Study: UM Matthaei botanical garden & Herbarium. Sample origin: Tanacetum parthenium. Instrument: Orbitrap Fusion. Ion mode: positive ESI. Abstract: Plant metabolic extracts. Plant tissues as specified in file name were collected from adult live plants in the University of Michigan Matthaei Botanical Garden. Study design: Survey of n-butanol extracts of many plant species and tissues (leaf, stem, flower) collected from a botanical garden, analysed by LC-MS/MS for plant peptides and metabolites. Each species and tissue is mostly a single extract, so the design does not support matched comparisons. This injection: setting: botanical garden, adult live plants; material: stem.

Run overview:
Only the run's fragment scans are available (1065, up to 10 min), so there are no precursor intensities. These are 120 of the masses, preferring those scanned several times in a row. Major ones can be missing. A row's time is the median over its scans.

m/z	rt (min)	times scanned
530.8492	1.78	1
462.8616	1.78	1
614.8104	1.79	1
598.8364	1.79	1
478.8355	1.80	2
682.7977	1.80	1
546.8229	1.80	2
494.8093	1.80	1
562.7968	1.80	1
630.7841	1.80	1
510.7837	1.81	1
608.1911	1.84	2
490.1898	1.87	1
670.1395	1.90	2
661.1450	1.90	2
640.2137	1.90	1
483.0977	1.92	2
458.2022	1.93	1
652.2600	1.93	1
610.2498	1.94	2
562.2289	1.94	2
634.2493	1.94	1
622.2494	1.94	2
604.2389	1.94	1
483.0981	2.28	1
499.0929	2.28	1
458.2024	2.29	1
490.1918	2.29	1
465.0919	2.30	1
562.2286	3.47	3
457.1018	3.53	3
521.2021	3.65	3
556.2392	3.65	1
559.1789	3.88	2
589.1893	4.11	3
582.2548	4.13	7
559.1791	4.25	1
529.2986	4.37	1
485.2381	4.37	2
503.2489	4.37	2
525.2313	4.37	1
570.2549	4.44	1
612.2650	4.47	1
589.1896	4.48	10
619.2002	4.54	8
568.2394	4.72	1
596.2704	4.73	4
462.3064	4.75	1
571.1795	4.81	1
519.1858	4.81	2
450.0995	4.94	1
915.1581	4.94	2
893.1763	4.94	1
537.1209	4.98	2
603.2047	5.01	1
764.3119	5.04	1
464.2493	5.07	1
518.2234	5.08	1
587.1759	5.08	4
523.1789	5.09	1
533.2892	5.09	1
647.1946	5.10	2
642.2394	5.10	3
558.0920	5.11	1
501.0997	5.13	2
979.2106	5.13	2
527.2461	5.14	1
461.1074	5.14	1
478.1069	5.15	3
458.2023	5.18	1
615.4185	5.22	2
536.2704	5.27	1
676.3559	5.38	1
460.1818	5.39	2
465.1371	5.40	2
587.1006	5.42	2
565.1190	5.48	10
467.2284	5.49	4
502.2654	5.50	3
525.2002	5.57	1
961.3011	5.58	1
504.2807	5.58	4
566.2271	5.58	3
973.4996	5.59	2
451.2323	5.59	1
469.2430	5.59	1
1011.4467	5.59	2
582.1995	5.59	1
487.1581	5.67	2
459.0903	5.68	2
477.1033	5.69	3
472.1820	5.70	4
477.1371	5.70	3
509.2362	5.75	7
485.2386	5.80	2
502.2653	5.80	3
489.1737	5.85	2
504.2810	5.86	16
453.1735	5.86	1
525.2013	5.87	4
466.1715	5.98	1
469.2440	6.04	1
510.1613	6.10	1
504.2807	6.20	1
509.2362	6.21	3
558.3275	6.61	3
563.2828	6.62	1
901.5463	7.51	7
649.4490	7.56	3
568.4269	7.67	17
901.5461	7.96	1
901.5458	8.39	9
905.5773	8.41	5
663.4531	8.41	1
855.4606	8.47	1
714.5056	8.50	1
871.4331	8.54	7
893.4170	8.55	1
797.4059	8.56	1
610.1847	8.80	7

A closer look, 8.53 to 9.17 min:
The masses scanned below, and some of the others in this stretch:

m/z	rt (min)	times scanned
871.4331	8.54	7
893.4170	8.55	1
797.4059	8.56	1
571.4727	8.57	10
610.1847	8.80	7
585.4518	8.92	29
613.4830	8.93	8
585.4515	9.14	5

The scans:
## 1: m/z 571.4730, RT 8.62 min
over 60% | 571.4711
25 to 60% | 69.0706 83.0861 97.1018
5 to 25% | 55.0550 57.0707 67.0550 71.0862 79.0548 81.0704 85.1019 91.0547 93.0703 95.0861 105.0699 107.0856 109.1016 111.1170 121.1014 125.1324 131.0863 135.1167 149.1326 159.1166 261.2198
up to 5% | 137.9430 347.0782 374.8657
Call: Composition C37H63O4+; not identified further. Likely class: Glycerolipids.
Peaks: m/z 571.4711 C37H63O4+ (precursor) | m/z 159.1166 C12H15+ | m/z 149.1326 C11H17+ | m/z 135.1167 C10H15+ | m/z 131.0863 C10H11+ | m/z 125.1324 C9H17+ | m/z 121.1014 C9H13+ | m/z 111.1170 C8H15+ | m/z 109.1016 C8H13+ | m/z 107.0856 C8H11+ | m/z 105.0699 C8H9+ | m/z 97.1018 C7H13+ | m/z 95.0861 C7H11+ | m/z 93.0703 C7H9+ | m/z 91.0547 C7H7+ | m/z 85.1019 C6H13+ | m/z 83.0861 C6H11+ | m/z 81.0704 C6H9+ | m/z 79.0548 C6H7+ | m/z 71.0862 C5H11+ | m/z 69.0706 C5H9+ | m/z 67.0550 C5H7+ | m/z 57.0707 C4H9+ | m/z 55.0550 C4H7+

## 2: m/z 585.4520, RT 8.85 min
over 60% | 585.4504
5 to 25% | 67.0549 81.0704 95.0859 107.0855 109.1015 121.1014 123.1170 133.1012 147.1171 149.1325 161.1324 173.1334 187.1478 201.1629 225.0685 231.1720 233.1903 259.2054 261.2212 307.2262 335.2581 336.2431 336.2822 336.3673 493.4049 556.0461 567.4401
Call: Composition C37H61O5+; not identified further.
Peaks: m/z 585.4504 C37H61O5+ (precursor) | m/z 567.4401 C37H59O4+ loss of H2O | m/z 493.4049 C34H53O2+ loss of C3H8O3 | m/z 336.2822 C25H36+• | m/z 335.2581 C21H35O3+ | m/z 307.2262 C19H31O3+ | m/z 261.2212 C18H29O+ | m/z 259.2054 C18H27O+ | m/z 233.1903 C16H25O+ | m/z 201.1629 C15H21+ | m/z 187.1478 C14H19+ | m/z 173.1334 C13H17+ | m/z 161.1324 C12H17+ | m/z 149.1325 C11H17+ | m/z 147.1171 C11H15+ | m/z 133.1012 C10H13+ | m/z 123.1170 C9H15+ | m/z 121.1014 C9H13+ | m/z 109.1015 C8H13+ | m/z 107.0855 C8H11+ | m/z 95.0859 C7H11+ | m/z 81.0704 C6H9+ | m/z 67.0549 C5H7+

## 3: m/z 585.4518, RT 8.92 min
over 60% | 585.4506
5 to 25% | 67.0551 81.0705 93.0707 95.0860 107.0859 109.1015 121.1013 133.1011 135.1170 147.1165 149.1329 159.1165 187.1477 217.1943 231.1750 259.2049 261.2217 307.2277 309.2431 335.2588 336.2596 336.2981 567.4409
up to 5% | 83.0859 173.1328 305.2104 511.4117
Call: Composition C37H61O5+; not identified further.
Peaks: m/z 585.4506 C37H61O5+ (precursor) | m/z 567.4409 C37H59O4+ loss of H2O | m/z 335.2588 C21H35O3+ | m/z 309.2431 C19H33O3+ | m/z 307.2277 C19H31O3+ | m/z 305.2104 C19H29O3+ | m/z 261.2217 C18H29O+ | m/z 259.2049 C18H27O+ | m/z 231.1750 C16H23O+ | m/z 217.1943 C16H25+ | m/z 187.1477 C14H19+ | m/z 173.1328 C13H17+ | m/z 159.1165 C12H15+ | m/z 149.1329 C11H17+ | m/z 147.1165 C11H15+ | m/z 135.1170 C10H15+ | m/z 133.1011 C10H13+ | m/z 121.1013 C9H13+ | m/z 109.1015 C8H13+ | m/z 107.0859 C8H11+ | m/z 95.0860 C7H11+ | m/z 93.0707 C7H9+ | m/z 83.0859 C6H11+ | m/z 81.0705 C6H9+ | m/z 67.0551 C5H7+

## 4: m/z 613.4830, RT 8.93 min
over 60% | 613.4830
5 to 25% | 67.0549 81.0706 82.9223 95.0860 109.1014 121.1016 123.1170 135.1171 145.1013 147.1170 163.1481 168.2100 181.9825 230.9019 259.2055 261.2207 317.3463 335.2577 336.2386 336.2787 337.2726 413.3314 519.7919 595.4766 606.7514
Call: Ion formula probably C39H65O5+.
Peaks: m/z 613.4830 C39H65O5+ (precursor) | m/z 337.2726 C21H37O3+ | m/z 335.2577 C21H35O3+ | m/z 261.2207 C18H29O+ | m/z 259.2055 C18H27O+ | m/z 163.1481 C12H19+ | m/z 147.1170 C11H15+ | m/z 145.1013 C11H13+ | m/z 135.1171 C10H15+ | m/z 123.1170 C9H15+ | m/z 121.1016 C9H13+ | m/z 109.1014 C8H13+ | m/z 95.0860 C7H11+ | m/z 81.0706 C6H9+ | m/z 67.0549 C5H7+

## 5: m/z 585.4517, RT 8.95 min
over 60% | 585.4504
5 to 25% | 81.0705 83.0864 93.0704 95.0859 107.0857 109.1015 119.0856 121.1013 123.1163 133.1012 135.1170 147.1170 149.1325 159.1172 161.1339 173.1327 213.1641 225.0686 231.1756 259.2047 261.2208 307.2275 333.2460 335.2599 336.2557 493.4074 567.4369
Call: Ion formula probably C37H61O5+.
Peaks: m/z 585.4504 C37H61O5+ (precursor) | m/z 335.2599 C21H35O3+ | m/z 307.2275 C19H31O3+ | m/z 261.2208 C18H29O+ | m/z 259.2047 C18H27O+ | m/z 231.1756 C16H23O+ | m/z 213.1641 C16H21+ | m/z 173.1327 C13H17+ | m/z 159.1172 C12H15+ | m/z 149.1325 C11H17+ | m/z 147.1170 C11H15+ | m/z 135.1170 C10H15+ | m/z 133.1012 C10H13+ | m/z 123.1163 C9H15+ | m/z 121.1013 C9H13+ | m/z 119.0856 C9H11+ | m/z 109.1015 C8H13+ | m/z 107.0857 C8H11+ | m/z 95.0859 C7H11+ | m/z 93.0704 C7H9+ | m/z 83.0864 C6H11+ | m/z 81.0705 C6H9+

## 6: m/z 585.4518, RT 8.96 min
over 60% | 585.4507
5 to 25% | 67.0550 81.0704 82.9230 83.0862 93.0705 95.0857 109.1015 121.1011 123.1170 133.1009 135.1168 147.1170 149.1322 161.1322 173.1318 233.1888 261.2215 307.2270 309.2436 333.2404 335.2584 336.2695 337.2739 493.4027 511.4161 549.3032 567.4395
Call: Ion formula probably C37H61O5+.
Peaks: m/z 585.4507 C37H61O5+ (precursor) | m/z 567.4395 C37H59O4+ loss of H2O | m/z 511.4161 C34H55O3+ loss of C3H6O2 | m/z 493.4027 C34H53O2+ loss of C3H8O3 | m/z 335.2584 C21H35O3+ | m/z 309.2436 C19H33O3+ | m/z 307.2270 C19H31O3+ | m/z 261.2215 C18H29O+ | m/z 173.1318 C13H17+ | m/z 161.1322 C12H17+ | m/z 149.1322 C11H17+ | m/z 147.1170 C11H15+ | m/z 135.1168 C10H15+ | m/z 133.1009 C10H13+ | m/z 123.1170 C9H15+ | m/z 121.1011 C9H13+ | m/z 109.1015 C8H13+ | m/z 95.0857 C7H11+ | m/z 93.0705 C7H9+ | m/z 83.0862 C6H11+ | m/z 81.0704 C6H9+ | m/z 67.0550 C5H7+

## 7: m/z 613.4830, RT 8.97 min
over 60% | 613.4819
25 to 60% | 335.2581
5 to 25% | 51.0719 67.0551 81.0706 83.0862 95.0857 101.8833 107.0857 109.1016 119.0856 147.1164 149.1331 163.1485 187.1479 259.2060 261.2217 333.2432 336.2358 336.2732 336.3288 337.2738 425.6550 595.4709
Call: Ion formula probably C39H65O5+.
Peaks: m/z 613.4819 C39H65O5+ (precursor) | m/z 595.4709 C39H63O4+ loss of H2O | m/z 337.2738 C21H37O3+ | m/z 335.2581 C21H35O3+ | m/z 333.2432 C21H33O3+ | m/z 261.2217 C18H29O+ | m/z 259.2060 C18H27O+ | m/z 187.1479 C14H19+ | m/z 163.1485 C12H19+ | m/z 149.1331 C11H17+ | m/z 147.1164 C11H15+ | m/z 119.0856 C9H11+ | m/z 109.1016 C8H13+ | m/z 107.0857 C8H11+ | m/z 95.0857 C7H11+ | m/z 83.0862 C6H11+ | m/z 81.0706 C6H9+ | m/z 67.0551 C5H7+

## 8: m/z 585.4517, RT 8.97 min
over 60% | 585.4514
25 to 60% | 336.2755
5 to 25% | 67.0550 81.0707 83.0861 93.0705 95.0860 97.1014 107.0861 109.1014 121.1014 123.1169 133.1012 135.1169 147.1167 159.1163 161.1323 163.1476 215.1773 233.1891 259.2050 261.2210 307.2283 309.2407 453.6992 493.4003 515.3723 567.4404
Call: Ion formula probably C37H61O5+.
Peaks: m/z 585.4514 C37H61O5+ (precursor) | m/z 567.4404 C37H59O4+ loss of H2O | m/z 515.3723 C32H51O5+ loss of C5H10 | m/z 307.2283 C19H31O3+ | m/z 261.2210 C18H29O+ | m/z 259.2050 C18H27O+ | m/z 233.1891 C16H25O+ | m/z 163.1476 C12H19+ | m/z 161.1323 C12H17+ | m/z 159.1163 C12H15+ | m/z 147.1167 C11H15+ | m/z 135.1169 C10H15+ | m/z 133.1012 C10H13+ | m/z 123.1169 C9H15+ | m/z 121.1014 C9H13+ | m/z 109.1014 C8H13+ | m/z 107.0861 C8H11+ | m/z 97.1014 C7H13+ | m/z 95.0860 C7H11+ | m/z 93.0705 C7H9+ | m/z 83.0861 C6H11+ | m/z 81.0707 C6H9+ | m/z 67.0550 C5H7+

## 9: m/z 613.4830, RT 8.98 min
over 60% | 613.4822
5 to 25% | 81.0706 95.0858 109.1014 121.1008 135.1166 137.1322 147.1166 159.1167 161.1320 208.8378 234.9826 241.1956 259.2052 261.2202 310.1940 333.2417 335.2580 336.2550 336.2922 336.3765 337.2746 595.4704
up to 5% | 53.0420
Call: Ion formula probably C39H65O5+.
Peaks: m/z 613.4822 C39H65O5+ (precursor) | m/z 595.4704 C39H63O4+ loss of H2O | m/z 337.2746 C21H37O3+ | m/z 335.2580 C21H35O3+ | m/z 333.2417 C21H33O3+ | m/z 310.1940 C21H26O2+• | m/z 259.2052 C18H27O+ | m/z 241.1956 C18H25+ | m/z 161.1320 C12H17+ | m/z 159.1167 C12H15+ | m/z 147.1166 C11H15+ | m/z 137.1322 C10H17+ | m/z 135.1166 C10H15+ | m/z 121.1008 C9H13+ | m/z 109.1014 C8H13+ | m/z 95.0858 C7H11+ | m/z 81.0706 C6H9+

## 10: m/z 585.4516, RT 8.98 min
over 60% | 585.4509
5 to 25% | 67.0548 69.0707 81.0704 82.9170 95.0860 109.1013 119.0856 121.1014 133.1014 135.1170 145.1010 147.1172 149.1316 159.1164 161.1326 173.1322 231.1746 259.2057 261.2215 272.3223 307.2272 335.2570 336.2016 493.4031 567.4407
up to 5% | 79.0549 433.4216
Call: Ion formula probably C37H61O5+.
Peaks: m/z 585.4509 C37H61O5+ (precursor) | m/z 567.4407 C37H59O4+ loss of H2O | m/z 493.4031 C34H53O2+ loss of C3H8O3 | m/z 335.2570 C21H35O3+ | m/z 307.2272 C19H31O3+ | m/z 261.2215 C18H29O+ | m/z 259.2057 C18H27O+ | m/z 231.1746 C16H23O+ | m/z 173.1322 C13H17+ | m/z 161.1326 C12H17+ | m/z 159.1164 C12H15+ | m/z 147.1172 C11H15+ | m/z 145.1010 C11H13+ | m/z 135.1170 C10H15+ | m/z 133.1014 C10H13+ | m/z 121.1014 C9H13+ | m/z 119.0856 C9H11+ | m/z 109.1013 C8H13+ | m/z 95.0860 C7H11+ | m/z 81.0704 C6H9+ | m/z 79.0549 C6H7+ | m/z 69.0707 C5H9+ | m/z 67.0548 C5H7+

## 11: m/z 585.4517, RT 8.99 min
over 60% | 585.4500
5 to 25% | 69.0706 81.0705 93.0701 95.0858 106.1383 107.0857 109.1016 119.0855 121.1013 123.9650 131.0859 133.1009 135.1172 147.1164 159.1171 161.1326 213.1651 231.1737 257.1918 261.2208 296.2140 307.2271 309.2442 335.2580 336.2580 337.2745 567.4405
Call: C37H61O5+; most likely C37H60O5 as [M+H]+. No structure assigned.
Peaks: m/z 585.4500 C37H61O5+ (precursor) | m/z 567.4405 C37H59O4+ loss of H2O | m/z 337.2745 C21H37O3+ | m/z 335.2580 C21H35O3+ | m/z 309.2442 C19H33O3+ | m/z 307.2271 C19H31O3+ | m/z 296.2140 C21H28O+• | m/z 261.2208 C18H29O+ | m/z 231.1737 C16H23O+ | m/z 213.1651 C16H21+ | m/z 161.1326 C12H17+ | m/z 159.1171 C12H15+ | m/z 147.1164 C11H15+ | m/z 135.1172 C10H15+ | m/z 133.1009 C10H13+ | m/z 131.0859 C10H11+ | m/z 121.1013 C9H13+ | m/z 119.0855 C9H11+ | m/z 109.1016 C8H13+ | m/z 107.0857 C8H11+ | m/z 95.0858 C7H11+ | m/z 93.0701 C7H9+ | m/z 81.0705 C6H9+ | m/z 69.0706 C5H9+

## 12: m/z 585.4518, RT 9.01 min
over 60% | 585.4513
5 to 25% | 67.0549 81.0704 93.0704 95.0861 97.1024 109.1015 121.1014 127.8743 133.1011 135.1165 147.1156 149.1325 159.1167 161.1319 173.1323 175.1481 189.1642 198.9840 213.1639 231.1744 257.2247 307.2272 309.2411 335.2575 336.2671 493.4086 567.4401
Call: Ion formula probably C37H61O5+.
Peaks: m/z 585.4513 C37H61O5+ (precursor) | m/z 567.4401 C37H59O4+ loss of H2O | m/z 336.2671 C21H36O3+• | m/z 335.2575 C21H35O3+ | m/z 309.2411 C19H33O3+ | m/z 307.2272 C19H31O3+ | m/z 231.1744 C16H23O+ | m/z 213.1639 C16H21+ | m/z 189.1642 C14H21+ | m/z 175.1481 C13H19+ | m/z 173.1323 C13H17+ | m/z 161.1319 C12H17+ | m/z 159.1167 C12H15+ | m/z 149.1325 C11H17+ | m/z 135.1165 C10H15+ | m/z 133.1011 C10H13+ | m/z 121.1014 C9H13+ | m/z 109.1015 C8H13+ | m/z 95.0861 C7H11+ | m/z 93.0704 C7H9+ | m/z 81.0704 C6H9+ | m/z 67.0549 C5H7+

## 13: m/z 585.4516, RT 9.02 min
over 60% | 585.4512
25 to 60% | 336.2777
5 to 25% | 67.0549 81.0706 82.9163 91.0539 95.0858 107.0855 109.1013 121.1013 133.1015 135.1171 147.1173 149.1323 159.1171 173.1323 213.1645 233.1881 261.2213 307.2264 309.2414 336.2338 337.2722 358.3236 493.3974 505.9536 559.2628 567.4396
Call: Ion formula probably C37H61O5+.
Peaks: m/z 585.4512 C37H61O5+ (precursor) | m/z 567.4396 C37H59O4+ loss of H2O | m/z 358.3236 C25H42O+• | m/z 309.2414 C19H33O3+ | m/z 307.2264 C19H31O3+ | m/z 261.2213 C18H29O+ | m/z 213.1645 C16H21+ | m/z 173.1323 C13H17+ | m/z 159.1171 C12H15+ | m/z 149.1323 C11H17+ | m/z 147.1173 C11H15+ | m/z 135.1171 C10H15+ | m/z 133.1015 C10H13+ | m/z 121.1013 C9H13+ | m/z 109.1013 C8H13+ | m/z 107.0855 C8H11+ | m/z 95.0858 C7H11+ | m/z 91.0539 C7H7+ | m/z 81.0706 C6H9+ | m/z 67.0549 C5H7+

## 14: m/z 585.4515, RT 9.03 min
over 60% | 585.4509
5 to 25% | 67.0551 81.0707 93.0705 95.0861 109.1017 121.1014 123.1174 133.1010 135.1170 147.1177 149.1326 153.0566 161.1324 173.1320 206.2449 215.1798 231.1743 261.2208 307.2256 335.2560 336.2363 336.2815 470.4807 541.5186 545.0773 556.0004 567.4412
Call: Ion formula probably C37H61O5+. This scan alone may not settle the call.
Peaks: m/z 585.4509 C37H61O5+ (precursor) | m/z 567.4412 C37H59O4+ loss of H2O | m/z 336.2815 C25H36+• | m/z 307.2256 C19H31O3+ | m/z 261.2208 C18H29O+ | m/z 231.1743 C16H23O+ | m/z 215.1798 C16H23+ | m/z 173.1320 C13H17+ | m/z 161.1324 C12H17+ | m/z 149.1326 C11H17+ | m/z 147.1177 C11H15+ | m/z 135.1170 C10H15+ | m/z 133.1010 C10H13+ | m/z 123.1174 C9H15+ | m/z 121.1014 C9H13+ | m/z 109.1017 C8H13+ | m/z 95.0861 C7H11+ | m/z 93.0705 C7H9+ | m/z 81.0707 C6H9+ | m/z 67.0551 C5H7+

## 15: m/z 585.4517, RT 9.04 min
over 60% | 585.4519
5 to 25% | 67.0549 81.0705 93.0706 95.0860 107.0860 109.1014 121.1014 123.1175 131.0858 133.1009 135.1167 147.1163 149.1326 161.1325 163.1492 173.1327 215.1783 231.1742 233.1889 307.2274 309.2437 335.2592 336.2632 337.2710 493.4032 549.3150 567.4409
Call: Composition C37H61O5+; not identified further.
Peaks: m/z 585.4519 C37H61O5+ (precursor) | m/z 567.4409 C37H59O4+ loss of H2O | m/z 493.4032 C34H53O2+ loss of C3H8O3 | m/z 335.2592 C21H35O3+ | m/z 309.2437 C19H33O3+ | m/z 307.2274 C19H31O3+ | m/z 231.1742 C16H23O+ | m/z 173.1327 C13H17+ | m/z 163.1492 C12H19+ | m/z 161.1325 C12H17+ | m/z 149.1326 C11H17+ | m/z 147.1163 C11H15+ | m/z 135.1167 C10H15+ | m/z 133.1009 C10H13+ | m/z 131.0858 C10H11+ | m/z 123.1175 C9H15+ | m/z 121.1014 C9H13+ | m/z 109.1014 C8H13+ | m/z 107.0860 C8H11+ | m/z 95.0860 C7H11+ | m/z 93.0706 C7H9+ | m/z 81.0705 C6H9+ | m/z 67.0549 C5H7+

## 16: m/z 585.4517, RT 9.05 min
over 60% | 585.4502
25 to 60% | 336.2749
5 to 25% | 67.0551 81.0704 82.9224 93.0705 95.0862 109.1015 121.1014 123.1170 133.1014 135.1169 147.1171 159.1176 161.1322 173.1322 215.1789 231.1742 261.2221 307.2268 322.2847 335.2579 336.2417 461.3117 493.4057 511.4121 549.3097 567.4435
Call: Ion formula probably C37H61O5+.
Peaks: m/z 585.4502 C37H61O5+ (precursor) | m/z 567.4435 C37H59O4+ loss of H2O | m/z 493.4057 C34H53O2+ loss of C3H8O3 | m/z 335.2579 C21H35O3+ | m/z 307.2268 C19H31O3+ | m/z 261.2221 C18H29O+ | m/z 231.1742 C16H23O+ | m/z 215.1789 C16H23+ | m/z 173.1322 C13H17+ | m/z 161.1322 C12H17+ | m/z 159.1176 C12H15+ | m/z 147.1171 C11H15+ | m/z 135.1169 C10H15+ | m/z 133.1014 C10H13+ | m/z 123.1170 C9H15+ | m/z 121.1014 C9H13+ | m/z 109.1015 C8H13+ | m/z 95.0862 C7H11+ | m/z 93.0705 C7H9+ | m/z 81.0704 C6H9+ | m/z 67.0551 C5H7+

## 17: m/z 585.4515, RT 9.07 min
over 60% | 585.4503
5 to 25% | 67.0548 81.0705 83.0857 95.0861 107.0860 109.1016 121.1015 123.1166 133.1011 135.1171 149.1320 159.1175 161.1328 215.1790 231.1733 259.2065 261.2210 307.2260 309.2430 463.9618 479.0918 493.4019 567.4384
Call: Composition C37H61O5+; not identified further.
Peaks: m/z 585.4503 C37H61O5+ (precursor) | m/z 567.4384 C37H59O4+ loss of H2O | m/z 493.4019 C34H53O2+ loss of C3H8O3 | m/z 309.2430 C19H33O3+ | m/z 307.2260 C19H31O3+ | m/z 261.2210 C18H29O+ | m/z 259.2065 C18H27O+ | m/z 215.1790 C16H23+ | m/z 161.1328 C12H17+ | m/z 159.1175 C12H15+ | m/z 149.1320 C11H17+ | m/z 135.1171 C10H15+ | m/z 133.1011 C10H13+ | m/z 123.1166 C9H15+ | m/z 121.1015 C9H13+ | m/z 109.1016 C8H13+ | m/z 107.0860 C8H11+ | m/z 95.0861 C7H11+ | m/z 83.0857 C6H11+ | m/z 81.0705 C6H9+ | m/z 67.0548 C5H7+

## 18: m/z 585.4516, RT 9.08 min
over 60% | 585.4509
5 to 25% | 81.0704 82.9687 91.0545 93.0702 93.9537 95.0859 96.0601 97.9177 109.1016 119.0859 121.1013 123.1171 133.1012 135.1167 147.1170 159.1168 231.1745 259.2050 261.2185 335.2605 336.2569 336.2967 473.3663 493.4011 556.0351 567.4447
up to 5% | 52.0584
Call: Ion formula probably C37H61O5+.
Peaks: m/z 585.4509 C37H61O5+ (precursor) | m/z 259.2050 C18H27O+ | m/z 231.1745 C16H23O+ | m/z 159.1168 C12H15+ | m/z 147.1170 C11H15+ | m/z 135.1167 C10H15+ | m/z 133.1012 C10H13+ | m/z 123.1171 C9H15+ | m/z 121.1013 C9H13+ | m/z 119.0859 C9H11+ | m/z 109.1016 C8H13+ | m/z 95.0859 C7H11+ | m/z 93.0702 C7H9+ | m/z 91.0545 C7H7+ | m/z 81.0704 C6H9+

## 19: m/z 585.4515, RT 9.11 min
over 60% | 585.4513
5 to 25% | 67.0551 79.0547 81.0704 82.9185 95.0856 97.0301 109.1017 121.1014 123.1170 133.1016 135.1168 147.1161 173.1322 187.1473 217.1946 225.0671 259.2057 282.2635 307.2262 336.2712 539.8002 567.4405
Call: Ion formula probably C37H61O5+.
Peaks: m/z 585.4513 C37H61O5+ (precursor) | m/z 567.4405 C37H59O4+ loss of H2O | m/z 307.2262 C19H31O3+ | m/z 259.2057 C18H27O+ | m/z 217.1946 C16H25+ | m/z 173.1322 C13H17+ | m/z 147.1161 C11H15+ | m/z 135.1168 C10H15+ | m/z 133.1016 C10H13+ | m/z 123.1170 C9H15+ | m/z 121.1014 C9H13+ | m/z 109.1017 C8H13+ | m/z 95.0856 C7H11+ | m/z 81.0704 C6H9+ | m/z 79.0547 C6H7+ | m/z 67.0551 C5H7+

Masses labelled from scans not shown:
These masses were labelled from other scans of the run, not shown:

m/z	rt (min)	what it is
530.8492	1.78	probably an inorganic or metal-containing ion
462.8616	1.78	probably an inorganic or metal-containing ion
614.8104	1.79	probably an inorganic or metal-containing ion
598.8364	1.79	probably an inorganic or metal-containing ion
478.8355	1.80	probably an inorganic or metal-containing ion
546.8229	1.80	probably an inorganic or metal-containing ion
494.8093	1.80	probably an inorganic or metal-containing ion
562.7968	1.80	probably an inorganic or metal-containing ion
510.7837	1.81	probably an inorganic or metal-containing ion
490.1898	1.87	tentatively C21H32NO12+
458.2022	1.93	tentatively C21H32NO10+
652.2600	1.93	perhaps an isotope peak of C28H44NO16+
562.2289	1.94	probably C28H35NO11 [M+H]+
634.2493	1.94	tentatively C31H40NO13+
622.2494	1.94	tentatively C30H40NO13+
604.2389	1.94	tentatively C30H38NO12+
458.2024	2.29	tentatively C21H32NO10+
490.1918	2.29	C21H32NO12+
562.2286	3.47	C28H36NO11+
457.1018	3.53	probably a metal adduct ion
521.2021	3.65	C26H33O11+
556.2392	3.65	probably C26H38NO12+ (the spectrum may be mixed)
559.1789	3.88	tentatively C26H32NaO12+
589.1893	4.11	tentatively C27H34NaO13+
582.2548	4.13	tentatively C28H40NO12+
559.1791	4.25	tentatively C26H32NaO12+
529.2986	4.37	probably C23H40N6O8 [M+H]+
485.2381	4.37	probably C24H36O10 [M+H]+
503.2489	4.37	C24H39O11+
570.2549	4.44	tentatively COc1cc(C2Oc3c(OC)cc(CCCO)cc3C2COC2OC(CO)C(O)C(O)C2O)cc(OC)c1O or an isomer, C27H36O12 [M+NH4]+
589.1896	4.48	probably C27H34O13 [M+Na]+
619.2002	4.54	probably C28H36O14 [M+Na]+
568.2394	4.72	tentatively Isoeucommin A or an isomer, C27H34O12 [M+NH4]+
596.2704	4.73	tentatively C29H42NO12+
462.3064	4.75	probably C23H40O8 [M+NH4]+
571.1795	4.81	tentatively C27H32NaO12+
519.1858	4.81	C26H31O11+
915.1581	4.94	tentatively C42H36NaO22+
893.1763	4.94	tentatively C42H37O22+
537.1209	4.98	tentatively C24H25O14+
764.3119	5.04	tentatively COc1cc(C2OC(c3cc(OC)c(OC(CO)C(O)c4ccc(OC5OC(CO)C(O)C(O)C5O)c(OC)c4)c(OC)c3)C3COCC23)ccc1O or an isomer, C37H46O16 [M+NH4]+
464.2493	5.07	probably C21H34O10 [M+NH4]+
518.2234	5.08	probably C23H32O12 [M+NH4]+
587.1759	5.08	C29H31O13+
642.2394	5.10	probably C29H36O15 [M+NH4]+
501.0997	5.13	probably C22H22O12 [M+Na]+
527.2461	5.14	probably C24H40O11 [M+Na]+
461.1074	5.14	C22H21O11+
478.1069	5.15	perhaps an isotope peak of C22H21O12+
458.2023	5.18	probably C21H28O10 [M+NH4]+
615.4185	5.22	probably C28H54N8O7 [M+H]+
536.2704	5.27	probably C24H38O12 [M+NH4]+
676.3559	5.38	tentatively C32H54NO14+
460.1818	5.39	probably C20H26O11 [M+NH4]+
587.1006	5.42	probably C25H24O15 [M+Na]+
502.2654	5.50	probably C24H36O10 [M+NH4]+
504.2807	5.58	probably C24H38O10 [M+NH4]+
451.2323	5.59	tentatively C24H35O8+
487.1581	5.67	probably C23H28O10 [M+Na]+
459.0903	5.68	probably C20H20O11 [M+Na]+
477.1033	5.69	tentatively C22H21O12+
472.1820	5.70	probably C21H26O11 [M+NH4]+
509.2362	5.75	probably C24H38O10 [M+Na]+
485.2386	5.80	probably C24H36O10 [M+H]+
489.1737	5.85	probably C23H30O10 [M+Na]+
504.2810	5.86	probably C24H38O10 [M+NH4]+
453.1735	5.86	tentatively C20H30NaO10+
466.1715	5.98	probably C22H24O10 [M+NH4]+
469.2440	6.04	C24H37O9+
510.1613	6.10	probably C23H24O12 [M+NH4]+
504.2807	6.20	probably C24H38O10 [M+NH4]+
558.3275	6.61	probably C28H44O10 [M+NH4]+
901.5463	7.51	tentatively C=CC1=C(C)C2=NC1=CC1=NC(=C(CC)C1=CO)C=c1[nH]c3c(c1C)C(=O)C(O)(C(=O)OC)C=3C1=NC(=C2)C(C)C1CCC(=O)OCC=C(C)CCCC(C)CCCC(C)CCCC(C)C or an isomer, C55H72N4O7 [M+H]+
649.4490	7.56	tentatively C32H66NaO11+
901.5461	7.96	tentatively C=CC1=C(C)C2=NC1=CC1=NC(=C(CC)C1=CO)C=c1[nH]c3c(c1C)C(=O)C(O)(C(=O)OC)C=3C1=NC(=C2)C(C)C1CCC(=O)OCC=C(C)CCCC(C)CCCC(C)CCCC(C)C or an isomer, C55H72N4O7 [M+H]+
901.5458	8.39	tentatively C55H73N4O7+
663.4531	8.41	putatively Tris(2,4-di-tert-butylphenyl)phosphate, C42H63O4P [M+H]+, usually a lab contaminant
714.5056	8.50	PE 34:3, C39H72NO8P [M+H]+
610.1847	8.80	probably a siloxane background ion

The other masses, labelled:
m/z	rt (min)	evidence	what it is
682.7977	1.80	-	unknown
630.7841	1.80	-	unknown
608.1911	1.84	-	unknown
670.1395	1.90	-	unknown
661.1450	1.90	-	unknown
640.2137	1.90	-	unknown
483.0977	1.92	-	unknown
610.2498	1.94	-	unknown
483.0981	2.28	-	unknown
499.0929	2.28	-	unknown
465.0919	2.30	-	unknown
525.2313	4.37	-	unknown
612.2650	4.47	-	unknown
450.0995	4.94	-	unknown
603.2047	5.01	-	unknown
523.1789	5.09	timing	probably [M+Na]+ of the molecule that gives 518.2234 (C23H32O12)
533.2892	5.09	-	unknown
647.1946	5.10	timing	probably [M+Na]+ of the molecule that gives 642.2394 (C29H36O15)
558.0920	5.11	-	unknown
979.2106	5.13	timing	probably [2M+Na]+ of the molecule that gives 501.0997 (C22H22O12)
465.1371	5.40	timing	probably [M+Na]+ of the molecule that gives 460.1818 (C20H26O11)
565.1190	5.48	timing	probably [M+H]+ of the molecule that gives 587.1006 (C25H24O15)
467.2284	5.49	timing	probably [M+H-H2O]+ of the molecule that gives 502.2654 (C24H36O10)
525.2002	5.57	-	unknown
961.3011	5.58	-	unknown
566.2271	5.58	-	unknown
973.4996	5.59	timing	probably [2M+H]+ of the molecule that gives 504.2807 (C24H38O10)
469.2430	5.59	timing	probably [M+H-H2O]+ of the molecule that gives 504.2807 (C24H38O10)
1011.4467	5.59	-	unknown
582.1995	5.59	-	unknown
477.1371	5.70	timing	probably [M+Na]+ of the molecule that gives 472.1820 (C21H26O11)
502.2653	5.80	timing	probably [M+NH4]+ of the molecule that gives 485.2386 (C24H36O10)
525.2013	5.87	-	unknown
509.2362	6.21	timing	probably [M+Na]+ of the molecule that gives 504.2807 (C24H38O10)
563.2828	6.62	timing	probably [M+Na]+ of the molecule that gives 558.3275 (C28H44O10)
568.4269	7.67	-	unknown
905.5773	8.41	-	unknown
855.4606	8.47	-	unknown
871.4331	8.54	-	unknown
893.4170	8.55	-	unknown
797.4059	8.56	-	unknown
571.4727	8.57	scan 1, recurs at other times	C37H63O4+ (perhaps background, or a peak's tail)
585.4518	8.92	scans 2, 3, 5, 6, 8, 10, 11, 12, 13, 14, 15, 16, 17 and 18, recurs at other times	probably C37H60O5 [M+H]+ (perhaps background, or a peak's tail)
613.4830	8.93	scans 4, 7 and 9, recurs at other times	tentatively C39H65O5+ (perhaps background, or a peak's tail)
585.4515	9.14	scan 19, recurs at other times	tentatively C37H61O5+ (perhaps background, or a peak's tail)

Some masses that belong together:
- At 5.08 min, 2 masses probably come from one molecule, C23H32O12: 518.2234 [M+NH4]+ and 523.1789 [M+Na]+.
- At 5.10 min, 2 masses probably come from one molecule, C29H36O15: 642.2394 [M+NH4]+ and 647.1946 [M+Na]+.
- At 5.13 min, 2 masses probably come from one molecule, C22H22O12: 501.0997 [M+Na]+ and 979.2106 [2M+Na]+.
- At 5.39 min, 2 masses probably come from one molecule, C20H26O11: 460.1818 [M+NH4]+ and 465.1371 [M+Na]+.
- At 5.42 min, 2 masses probably come from one molecule, C25H24O15: 587.1006 [M+Na]+ and 565.1190 [M+H]+.
- At 5.50 min, 2 masses probably come from one molecule, C24H36O10: 502.2654 [M+NH4]+ and 467.2284 [M+H-H2O]+.
- At 5.58 min, 3 masses probably come from one molecule, C24H38O10: 504.2807 [M+NH4]+, 469.2430 [M+H-H2O]+ and 973.4996 [2M+H]+.
- At 5.70 min, 2 masses probably come from one molecule, C21H26O11: 472.1820 [M+NH4]+ and 477.1371 [M+Na]+.
- At 5.80 min, 2 masses probably come from one molecule, C24H36O10: 485.2386 [M+H]+ and 502.2653 [M+NH4]+.
- At 6.20 min, 2 masses probably come from one molecule, C24H38O10: 504.2807 [M+NH4]+ and 509.2362 [M+Na]+.
- At 6.61 min, 2 masses probably come from one molecule, C28H44O10: 558.3275 [M+NH4]+ and 563.2828 [M+Na]+.